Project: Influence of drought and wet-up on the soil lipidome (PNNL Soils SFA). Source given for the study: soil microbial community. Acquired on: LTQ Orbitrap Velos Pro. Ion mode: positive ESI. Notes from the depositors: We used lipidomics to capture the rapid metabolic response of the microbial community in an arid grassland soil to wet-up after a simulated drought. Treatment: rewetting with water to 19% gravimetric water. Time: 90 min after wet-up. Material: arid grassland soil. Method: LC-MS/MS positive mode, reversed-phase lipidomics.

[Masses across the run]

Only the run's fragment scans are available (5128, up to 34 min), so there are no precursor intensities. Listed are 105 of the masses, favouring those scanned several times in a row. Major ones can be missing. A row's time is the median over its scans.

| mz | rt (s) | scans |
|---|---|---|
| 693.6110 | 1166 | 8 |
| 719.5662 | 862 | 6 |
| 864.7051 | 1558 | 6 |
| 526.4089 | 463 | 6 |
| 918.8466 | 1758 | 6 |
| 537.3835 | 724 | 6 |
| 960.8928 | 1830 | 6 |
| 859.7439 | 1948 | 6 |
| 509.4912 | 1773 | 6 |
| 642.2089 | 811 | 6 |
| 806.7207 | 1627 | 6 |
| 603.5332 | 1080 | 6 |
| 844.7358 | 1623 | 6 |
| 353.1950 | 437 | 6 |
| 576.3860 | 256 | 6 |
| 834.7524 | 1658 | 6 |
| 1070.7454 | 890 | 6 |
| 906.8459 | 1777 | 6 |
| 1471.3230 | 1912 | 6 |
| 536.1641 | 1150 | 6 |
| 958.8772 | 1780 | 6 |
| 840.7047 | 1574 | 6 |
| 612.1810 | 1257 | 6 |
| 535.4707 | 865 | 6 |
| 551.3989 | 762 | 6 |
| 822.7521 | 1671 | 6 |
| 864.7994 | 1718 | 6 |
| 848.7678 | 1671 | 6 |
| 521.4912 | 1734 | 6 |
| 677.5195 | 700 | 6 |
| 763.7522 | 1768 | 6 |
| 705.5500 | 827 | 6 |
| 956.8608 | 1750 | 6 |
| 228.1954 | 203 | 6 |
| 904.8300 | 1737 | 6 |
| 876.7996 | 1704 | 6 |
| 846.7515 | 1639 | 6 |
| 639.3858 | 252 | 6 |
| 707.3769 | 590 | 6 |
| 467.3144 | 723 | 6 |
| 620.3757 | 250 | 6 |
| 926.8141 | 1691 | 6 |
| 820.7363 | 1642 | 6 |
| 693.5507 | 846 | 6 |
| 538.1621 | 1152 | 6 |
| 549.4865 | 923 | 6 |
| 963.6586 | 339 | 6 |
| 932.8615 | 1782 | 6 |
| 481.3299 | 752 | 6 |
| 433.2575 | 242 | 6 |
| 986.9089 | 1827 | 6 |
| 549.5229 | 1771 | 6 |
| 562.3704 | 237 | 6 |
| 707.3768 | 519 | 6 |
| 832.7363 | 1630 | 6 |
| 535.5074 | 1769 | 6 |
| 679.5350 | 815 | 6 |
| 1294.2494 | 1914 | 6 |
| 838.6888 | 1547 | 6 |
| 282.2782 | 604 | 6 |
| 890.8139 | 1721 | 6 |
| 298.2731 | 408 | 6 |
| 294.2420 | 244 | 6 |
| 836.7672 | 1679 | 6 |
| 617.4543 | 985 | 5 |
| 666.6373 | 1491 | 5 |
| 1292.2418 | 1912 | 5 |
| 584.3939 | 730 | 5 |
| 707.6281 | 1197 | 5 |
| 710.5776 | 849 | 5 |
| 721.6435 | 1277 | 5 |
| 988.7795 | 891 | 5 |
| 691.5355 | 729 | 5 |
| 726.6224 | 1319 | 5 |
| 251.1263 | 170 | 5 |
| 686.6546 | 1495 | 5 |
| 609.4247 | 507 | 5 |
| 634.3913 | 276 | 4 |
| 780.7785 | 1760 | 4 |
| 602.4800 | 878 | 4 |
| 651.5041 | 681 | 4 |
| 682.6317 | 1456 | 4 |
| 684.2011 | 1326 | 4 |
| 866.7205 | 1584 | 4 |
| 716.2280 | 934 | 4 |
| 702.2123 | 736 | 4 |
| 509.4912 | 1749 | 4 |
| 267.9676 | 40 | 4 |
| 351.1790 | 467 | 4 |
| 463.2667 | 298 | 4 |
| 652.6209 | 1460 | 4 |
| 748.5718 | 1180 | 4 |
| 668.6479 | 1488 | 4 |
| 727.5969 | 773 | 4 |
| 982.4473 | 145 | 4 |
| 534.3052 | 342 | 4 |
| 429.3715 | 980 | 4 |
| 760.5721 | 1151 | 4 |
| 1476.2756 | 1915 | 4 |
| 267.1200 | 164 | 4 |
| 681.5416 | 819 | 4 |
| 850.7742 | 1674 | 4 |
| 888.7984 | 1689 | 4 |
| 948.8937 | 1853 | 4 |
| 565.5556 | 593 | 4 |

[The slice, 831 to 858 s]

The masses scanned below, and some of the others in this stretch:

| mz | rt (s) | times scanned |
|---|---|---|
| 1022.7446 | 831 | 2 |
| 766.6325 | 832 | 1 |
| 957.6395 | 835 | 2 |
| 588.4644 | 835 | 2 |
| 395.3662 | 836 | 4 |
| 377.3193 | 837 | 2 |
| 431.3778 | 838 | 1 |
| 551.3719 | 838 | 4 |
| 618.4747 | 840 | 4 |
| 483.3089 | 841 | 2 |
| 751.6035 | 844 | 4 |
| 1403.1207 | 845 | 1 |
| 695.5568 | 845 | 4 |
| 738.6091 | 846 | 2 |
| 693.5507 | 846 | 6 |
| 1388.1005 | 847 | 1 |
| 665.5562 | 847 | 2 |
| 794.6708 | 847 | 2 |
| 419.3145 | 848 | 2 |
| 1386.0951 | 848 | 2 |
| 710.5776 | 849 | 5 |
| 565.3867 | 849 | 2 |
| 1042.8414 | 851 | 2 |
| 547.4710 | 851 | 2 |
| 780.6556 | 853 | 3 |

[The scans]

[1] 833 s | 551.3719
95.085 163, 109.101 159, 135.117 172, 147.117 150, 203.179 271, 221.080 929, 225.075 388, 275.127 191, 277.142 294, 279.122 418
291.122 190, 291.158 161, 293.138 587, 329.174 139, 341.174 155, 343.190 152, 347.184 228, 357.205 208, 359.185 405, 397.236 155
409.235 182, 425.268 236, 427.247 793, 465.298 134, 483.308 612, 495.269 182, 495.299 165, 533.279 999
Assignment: Best ion formula, uncertain: C35H51O5+. Likely class: Prenol lipids.
Chance of each structure for C35H50O5 [M+H]+:
- CC(C)=CCCC1(C)C(CC=C(C)C)CC2(CC=C(C)C)C(=O)C1(C(=O)C(C)C)C(=O)C1=C2OC(C)(C)C2OC12 (in silico) (6%)
- CC(C)=CCCC(C)=CCC12CC3C(C4OC4(C)C)C(CC=C(C)C)(C1=O)C(=O)C(C(=O)C(C)C)(C2=O)C3(C)C (4%)
- something else (90%)
Assigned peaks:
- 95.085: C7H11+
- 109.101: C8H13+
- 135.117: C10H15+
- 147.117: C11H15+
- 203.179: C15H23+
- 221.080: C12H13O4+
- 225.075: C11H13O5+
- 275.127: C16H19O4+
- 277.142: C16H21O4+
- 279.122: C15H19O5+
- 291.122: C16H19O5+
- 291.158: C17H23O4+
- 293.138: C16H21O5+
- 329.174: C20H25O4+
- 341.174: C21H25O4+
- 343.190: C21H27O4+
- 347.184: C20H27O5+
- 357.205: C22H29O4+ loss of C13H22O
- 359.185: C21H27O5+ loss of C14H24
- 397.236: C25H33O4+ loss of C10H18O
- 409.235: C26H33O4+ loss of C9H18O
- 425.268: C27H37O4+ loss of C8H14O
- 427.247: C26H35O5+ loss of C9H16
- 465.298: C30H41O4+ loss of C5H10O
- 483.308: C30H43O5+ loss of C5H8

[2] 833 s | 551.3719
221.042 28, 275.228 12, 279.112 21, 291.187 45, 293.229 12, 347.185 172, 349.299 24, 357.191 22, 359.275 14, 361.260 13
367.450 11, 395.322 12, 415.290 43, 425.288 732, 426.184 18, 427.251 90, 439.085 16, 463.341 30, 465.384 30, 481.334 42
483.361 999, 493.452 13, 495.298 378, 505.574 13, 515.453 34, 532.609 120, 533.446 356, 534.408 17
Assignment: Best ion formula, uncertain: C35H51O5+. This scan alone may not settle the call. Much of the strong signal is not assigned to this ion.

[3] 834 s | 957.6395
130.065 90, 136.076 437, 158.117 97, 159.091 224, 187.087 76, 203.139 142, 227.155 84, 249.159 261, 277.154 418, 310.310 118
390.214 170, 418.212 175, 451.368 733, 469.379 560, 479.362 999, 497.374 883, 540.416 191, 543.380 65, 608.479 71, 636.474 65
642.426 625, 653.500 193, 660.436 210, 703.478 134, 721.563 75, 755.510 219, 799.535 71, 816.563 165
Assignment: Small ions: 159.091 C10H11N2+, 158.117 C8H16NO2+, 136.076 C8H10NO+, 130.065 C9H8N+.

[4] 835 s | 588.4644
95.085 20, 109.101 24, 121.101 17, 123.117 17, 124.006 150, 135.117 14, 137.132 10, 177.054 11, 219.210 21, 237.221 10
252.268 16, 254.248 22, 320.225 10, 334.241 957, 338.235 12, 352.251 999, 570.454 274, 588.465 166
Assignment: Tentatively CCCCCCC=CCCCCCCCC(=O)NC(CS(=O)(=O)O)C(O)CCCCCCCCCCCCCC or a related isomer (C33H65NO5S, [M+H]+). Likely class: Fatty Acyls.
Assigned peaks:
- 124.006: C2H6NO3S+
- 334.241: C17H36NO3S+
- 352.251: C17H38NO4S+
- 570.454: C33H64NO4S+ loss of H2O
- 588.465: precursor

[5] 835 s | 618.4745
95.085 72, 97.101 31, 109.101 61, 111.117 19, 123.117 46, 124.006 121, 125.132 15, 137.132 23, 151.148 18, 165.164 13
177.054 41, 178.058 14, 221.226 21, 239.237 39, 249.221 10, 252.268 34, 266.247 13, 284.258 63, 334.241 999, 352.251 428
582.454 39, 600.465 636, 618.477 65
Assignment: Tentatively CCCCCCCCCCCC=CCCCCCCC(O)C(=O)NC(CS(=O)(=O)O)C(O)CCCCCCCCCC or a related isomer (C34H67NO6S, [M+H]+).
Assigned peaks:
- 95.085: C7H11+
- 109.101: C8H13+
- 123.117: C9H15+
- 124.006: C2H6NO3S+
- 177.054: C10H9O3+
- 284.258: C17H34NO2+
- 334.241: C17H36NO3S+
- 352.251: C17H38NO4S+
- 600.465: C34H66NO5S+ loss of H2O
- 618.477: precursor

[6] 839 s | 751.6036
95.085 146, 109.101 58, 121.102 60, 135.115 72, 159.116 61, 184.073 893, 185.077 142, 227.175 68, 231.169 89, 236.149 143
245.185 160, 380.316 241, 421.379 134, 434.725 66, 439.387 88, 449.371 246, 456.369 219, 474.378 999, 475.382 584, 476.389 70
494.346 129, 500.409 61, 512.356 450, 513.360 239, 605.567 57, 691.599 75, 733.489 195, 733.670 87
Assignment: Small ions: 159.116 C12H15+, 121.102 C9H13+, 109.101 C8H13+, 95.085 C7H11+.

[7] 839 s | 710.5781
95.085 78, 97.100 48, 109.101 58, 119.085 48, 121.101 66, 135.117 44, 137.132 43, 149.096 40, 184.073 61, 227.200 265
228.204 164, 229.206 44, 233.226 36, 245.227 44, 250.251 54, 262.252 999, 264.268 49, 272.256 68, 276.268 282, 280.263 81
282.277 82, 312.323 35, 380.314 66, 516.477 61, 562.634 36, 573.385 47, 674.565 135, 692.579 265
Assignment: Small ions: 121.101 C9H13+, 109.101 C8H13+, 95.085 C7H11+.

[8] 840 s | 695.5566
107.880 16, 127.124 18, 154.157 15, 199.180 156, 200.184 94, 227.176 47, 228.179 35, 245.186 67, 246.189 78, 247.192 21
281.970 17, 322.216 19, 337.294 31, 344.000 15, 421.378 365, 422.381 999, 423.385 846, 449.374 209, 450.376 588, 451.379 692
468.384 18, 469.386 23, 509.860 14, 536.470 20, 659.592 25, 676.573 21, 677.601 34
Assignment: Likely inorganic or metal-containing ion. This scan alone may not settle the call.

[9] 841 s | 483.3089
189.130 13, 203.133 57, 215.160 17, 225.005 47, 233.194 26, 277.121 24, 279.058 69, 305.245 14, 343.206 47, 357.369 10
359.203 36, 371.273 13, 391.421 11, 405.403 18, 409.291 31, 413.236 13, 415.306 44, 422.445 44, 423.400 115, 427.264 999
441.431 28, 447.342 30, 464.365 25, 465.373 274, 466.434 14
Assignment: Best ion formula, uncertain: C30H43O5+. This scan alone may not settle the call.

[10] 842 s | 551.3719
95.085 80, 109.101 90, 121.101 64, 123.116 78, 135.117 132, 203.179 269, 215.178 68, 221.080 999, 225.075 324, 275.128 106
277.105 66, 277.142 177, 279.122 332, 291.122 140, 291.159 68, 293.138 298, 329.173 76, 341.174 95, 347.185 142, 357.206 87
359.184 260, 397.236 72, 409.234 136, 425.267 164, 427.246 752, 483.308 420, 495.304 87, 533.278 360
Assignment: Best ion formula, uncertain: C35H51O5+. Likely class: Prenol lipids.
Chance of each structure for C35H50O5 [M+H]+:
- CC(C)=CCCC1(C)C(CC=C(C)C)CC2(CC=C(C)C)C(=O)C1(C(=O)C(C)C)C(=O)C1=C2OC(C)(C)C2OC12 (in silico) (6%)
- CC(C)=CCCC(C)=CCC12CC3C(C4OC4(C)C)C(CC=C(C)C)(C1=O)C(=O)C(C(=O)C(C)C)(C2=O)C3(C)C (4%)
- something else (90%)
Assigned peaks:
- 95.085: C7H11+
- 109.101: C8H13+
- 121.101: C9H13+
- 123.116: C9H15+
- 135.117: C10H15+
- 203.179: C15H23+
- 215.178: C16H23+
- 221.080: C12H13O4+
- 225.075: C11H13O5+
- 275.128: C16H19O4+
- 277.105: C15H17O5+
- 277.142: C16H21O4+
- 279.122: C15H19O5+
- 291.122: C16H19O5+
- 291.159: C17H23O4+
- 293.138: C16H21O5+
- 329.173: C20H25O4+
- 341.174: C21H25O4+
- 347.185: C20H27O5+
- 357.206: C22H29O4+ loss of C13H22O
- 359.184: C21H27O5+ loss of C14H24
- 397.236: C25H33O4+ loss of C10H18O
- 409.234: C26H33O4+ loss of C9H18O
- 425.267: C27H37O4+ loss of C8H14O
- 427.246: C26H35O5+ loss of C9H16
- 483.308: C30H43O5+ loss of C5H8

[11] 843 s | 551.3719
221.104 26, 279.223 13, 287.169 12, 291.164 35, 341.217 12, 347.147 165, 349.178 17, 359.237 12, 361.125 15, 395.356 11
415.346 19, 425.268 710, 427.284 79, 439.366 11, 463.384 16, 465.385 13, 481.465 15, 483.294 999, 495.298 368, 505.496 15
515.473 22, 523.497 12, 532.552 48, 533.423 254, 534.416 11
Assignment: Best ion formula, uncertain: C35H51O5+. This scan alone may not settle the call. Much of the strong signal is not assigned to this ion.

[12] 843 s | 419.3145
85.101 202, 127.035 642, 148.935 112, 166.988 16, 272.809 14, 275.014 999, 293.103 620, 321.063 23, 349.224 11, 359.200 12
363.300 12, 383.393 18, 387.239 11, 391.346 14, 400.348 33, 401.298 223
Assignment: Best ion formula, uncertain: C26H43O4+. Much of the strong signal is not assigned to this ion.

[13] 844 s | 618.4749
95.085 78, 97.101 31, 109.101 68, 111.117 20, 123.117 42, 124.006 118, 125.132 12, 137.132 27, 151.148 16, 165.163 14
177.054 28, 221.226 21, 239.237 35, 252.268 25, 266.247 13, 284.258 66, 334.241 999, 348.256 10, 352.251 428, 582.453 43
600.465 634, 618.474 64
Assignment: Tentatively CCCCCCCCCCCC=CCCCCCCC(O)C(=O)NC(CS(=O)(=O)O)C(O)CCCCCCCCCC or a related isomer (C34H67NO6S, [M+H]+). Likely class: Fatty Acyls.
Assigned peaks:
- 95.085: C7H11+
- 109.101: C8H13+
- 123.117: C9H15+
- 124.006: C2H6NO3S+
- 284.258: C17H34NO2+
- 334.241: C17H36NO3S+
- 352.251: C17H38NO4S+
- 582.453: C34H64NO4S+ loss of 2 H2O
- 600.465: C34H66NO5S+ loss of H2O
- 618.474: precursor

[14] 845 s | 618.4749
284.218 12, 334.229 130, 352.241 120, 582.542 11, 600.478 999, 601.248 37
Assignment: The ion is C34H68NO6S+. This scan alone may not settle the call. Much of the strong signal is not assigned to this ion.

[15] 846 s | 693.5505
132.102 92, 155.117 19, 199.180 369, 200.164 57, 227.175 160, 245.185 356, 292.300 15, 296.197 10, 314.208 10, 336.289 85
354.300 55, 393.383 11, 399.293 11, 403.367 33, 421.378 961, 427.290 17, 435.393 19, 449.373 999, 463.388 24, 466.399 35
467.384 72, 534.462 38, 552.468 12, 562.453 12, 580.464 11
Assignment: Small ions: 132.102 C6H14NO2+. Candidate ion formulas, none certain: C37H78N2O7P+ 0.18.

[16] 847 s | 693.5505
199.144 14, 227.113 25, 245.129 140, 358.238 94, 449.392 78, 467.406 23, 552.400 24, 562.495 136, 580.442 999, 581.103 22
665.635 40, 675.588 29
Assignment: Candidate ion formulas, none certain: C37H78N2O7P+ 0.24.

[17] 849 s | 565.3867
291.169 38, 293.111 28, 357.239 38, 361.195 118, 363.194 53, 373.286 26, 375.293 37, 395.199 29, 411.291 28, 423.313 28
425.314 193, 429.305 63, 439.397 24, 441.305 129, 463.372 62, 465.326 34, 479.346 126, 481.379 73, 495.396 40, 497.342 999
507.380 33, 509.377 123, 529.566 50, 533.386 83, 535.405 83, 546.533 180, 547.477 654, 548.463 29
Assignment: The ion is C36H53O5+. This scan alone may not settle the call. Much of the strong signal is not assigned to this ion.

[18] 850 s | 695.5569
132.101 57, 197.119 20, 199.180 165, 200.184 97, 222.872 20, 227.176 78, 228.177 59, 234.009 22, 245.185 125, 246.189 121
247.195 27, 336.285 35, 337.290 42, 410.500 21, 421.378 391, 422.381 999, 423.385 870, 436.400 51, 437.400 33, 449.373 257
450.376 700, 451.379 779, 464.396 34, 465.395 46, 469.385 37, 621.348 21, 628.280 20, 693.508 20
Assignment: Likely inorganic or metal-containing ion. This scan alone may not settle the call.

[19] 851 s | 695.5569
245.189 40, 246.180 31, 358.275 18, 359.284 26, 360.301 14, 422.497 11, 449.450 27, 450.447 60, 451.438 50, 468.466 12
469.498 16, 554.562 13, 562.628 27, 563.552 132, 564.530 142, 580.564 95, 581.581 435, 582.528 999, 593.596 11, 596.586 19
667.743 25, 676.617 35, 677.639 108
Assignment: Likely inorganic or metal-containing ion. This scan alone may not settle the call.

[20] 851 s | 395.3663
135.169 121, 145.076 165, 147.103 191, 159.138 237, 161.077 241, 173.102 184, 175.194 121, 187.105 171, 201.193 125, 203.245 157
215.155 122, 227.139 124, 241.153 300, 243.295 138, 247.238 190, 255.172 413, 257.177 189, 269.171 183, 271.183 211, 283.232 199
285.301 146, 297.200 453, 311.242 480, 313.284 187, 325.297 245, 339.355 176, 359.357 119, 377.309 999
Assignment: Best ion formula, uncertain: C29H47+. This scan alone may not settle the call. Much of the strong signal is not assigned to this ion.

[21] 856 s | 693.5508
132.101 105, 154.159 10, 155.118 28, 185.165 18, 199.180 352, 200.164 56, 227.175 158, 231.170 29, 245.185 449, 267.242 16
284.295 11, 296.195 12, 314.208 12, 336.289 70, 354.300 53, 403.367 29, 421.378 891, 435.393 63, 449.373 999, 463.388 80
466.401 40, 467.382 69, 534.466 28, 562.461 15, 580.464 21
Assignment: Small ions: 132.101 C6H14NO2+. Candidate ion formulas, none certain: C37H78N2O7P+ 0.17.

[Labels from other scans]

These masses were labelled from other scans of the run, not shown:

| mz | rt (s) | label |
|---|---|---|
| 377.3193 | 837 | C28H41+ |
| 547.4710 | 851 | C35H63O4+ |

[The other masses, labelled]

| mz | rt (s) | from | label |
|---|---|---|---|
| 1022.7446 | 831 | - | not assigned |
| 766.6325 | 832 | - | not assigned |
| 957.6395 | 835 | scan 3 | not assigned |
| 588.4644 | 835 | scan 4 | tentatively CCCCCCC=CCCCCCCCC(=O)NC(CS(=O)(=O)O)C(O)CCCCCCCCCCCCCC or an isomer, C33H65NO5S [M+H]+ |
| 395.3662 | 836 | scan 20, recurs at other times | tentatively C29H47+ (the spectrum may be mixed) (perhaps background, or a peak's tail) |
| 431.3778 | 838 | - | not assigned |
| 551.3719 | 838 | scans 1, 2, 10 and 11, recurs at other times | tentatively C35H51O5+ (perhaps background, or a peak's tail) |
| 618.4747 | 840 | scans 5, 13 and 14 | tentatively CCCCCCCCCCCC=CCCCCCCC(O)C(=O)NC(CS(=O)(=O)O)C(O)CCCCCCCCCC or an isomer, C34H67NO6S [M+H]+ |
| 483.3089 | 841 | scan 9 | tentatively C30H43O5+ |
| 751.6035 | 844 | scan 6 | not assigned |
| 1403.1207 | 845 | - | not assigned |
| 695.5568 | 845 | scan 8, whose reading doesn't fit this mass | not assigned |
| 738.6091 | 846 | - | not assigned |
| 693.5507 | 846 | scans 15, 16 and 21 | not assigned |
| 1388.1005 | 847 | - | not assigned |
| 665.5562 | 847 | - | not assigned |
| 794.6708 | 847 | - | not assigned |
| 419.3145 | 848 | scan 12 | tentatively C26H43O4+ (the spectrum may be mixed) |
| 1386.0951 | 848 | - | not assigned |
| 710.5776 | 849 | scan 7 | not assigned |
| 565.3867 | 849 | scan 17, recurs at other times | probably C36H53O5+ (the spectrum may be mixed) (perhaps background, or a peak's tail) |
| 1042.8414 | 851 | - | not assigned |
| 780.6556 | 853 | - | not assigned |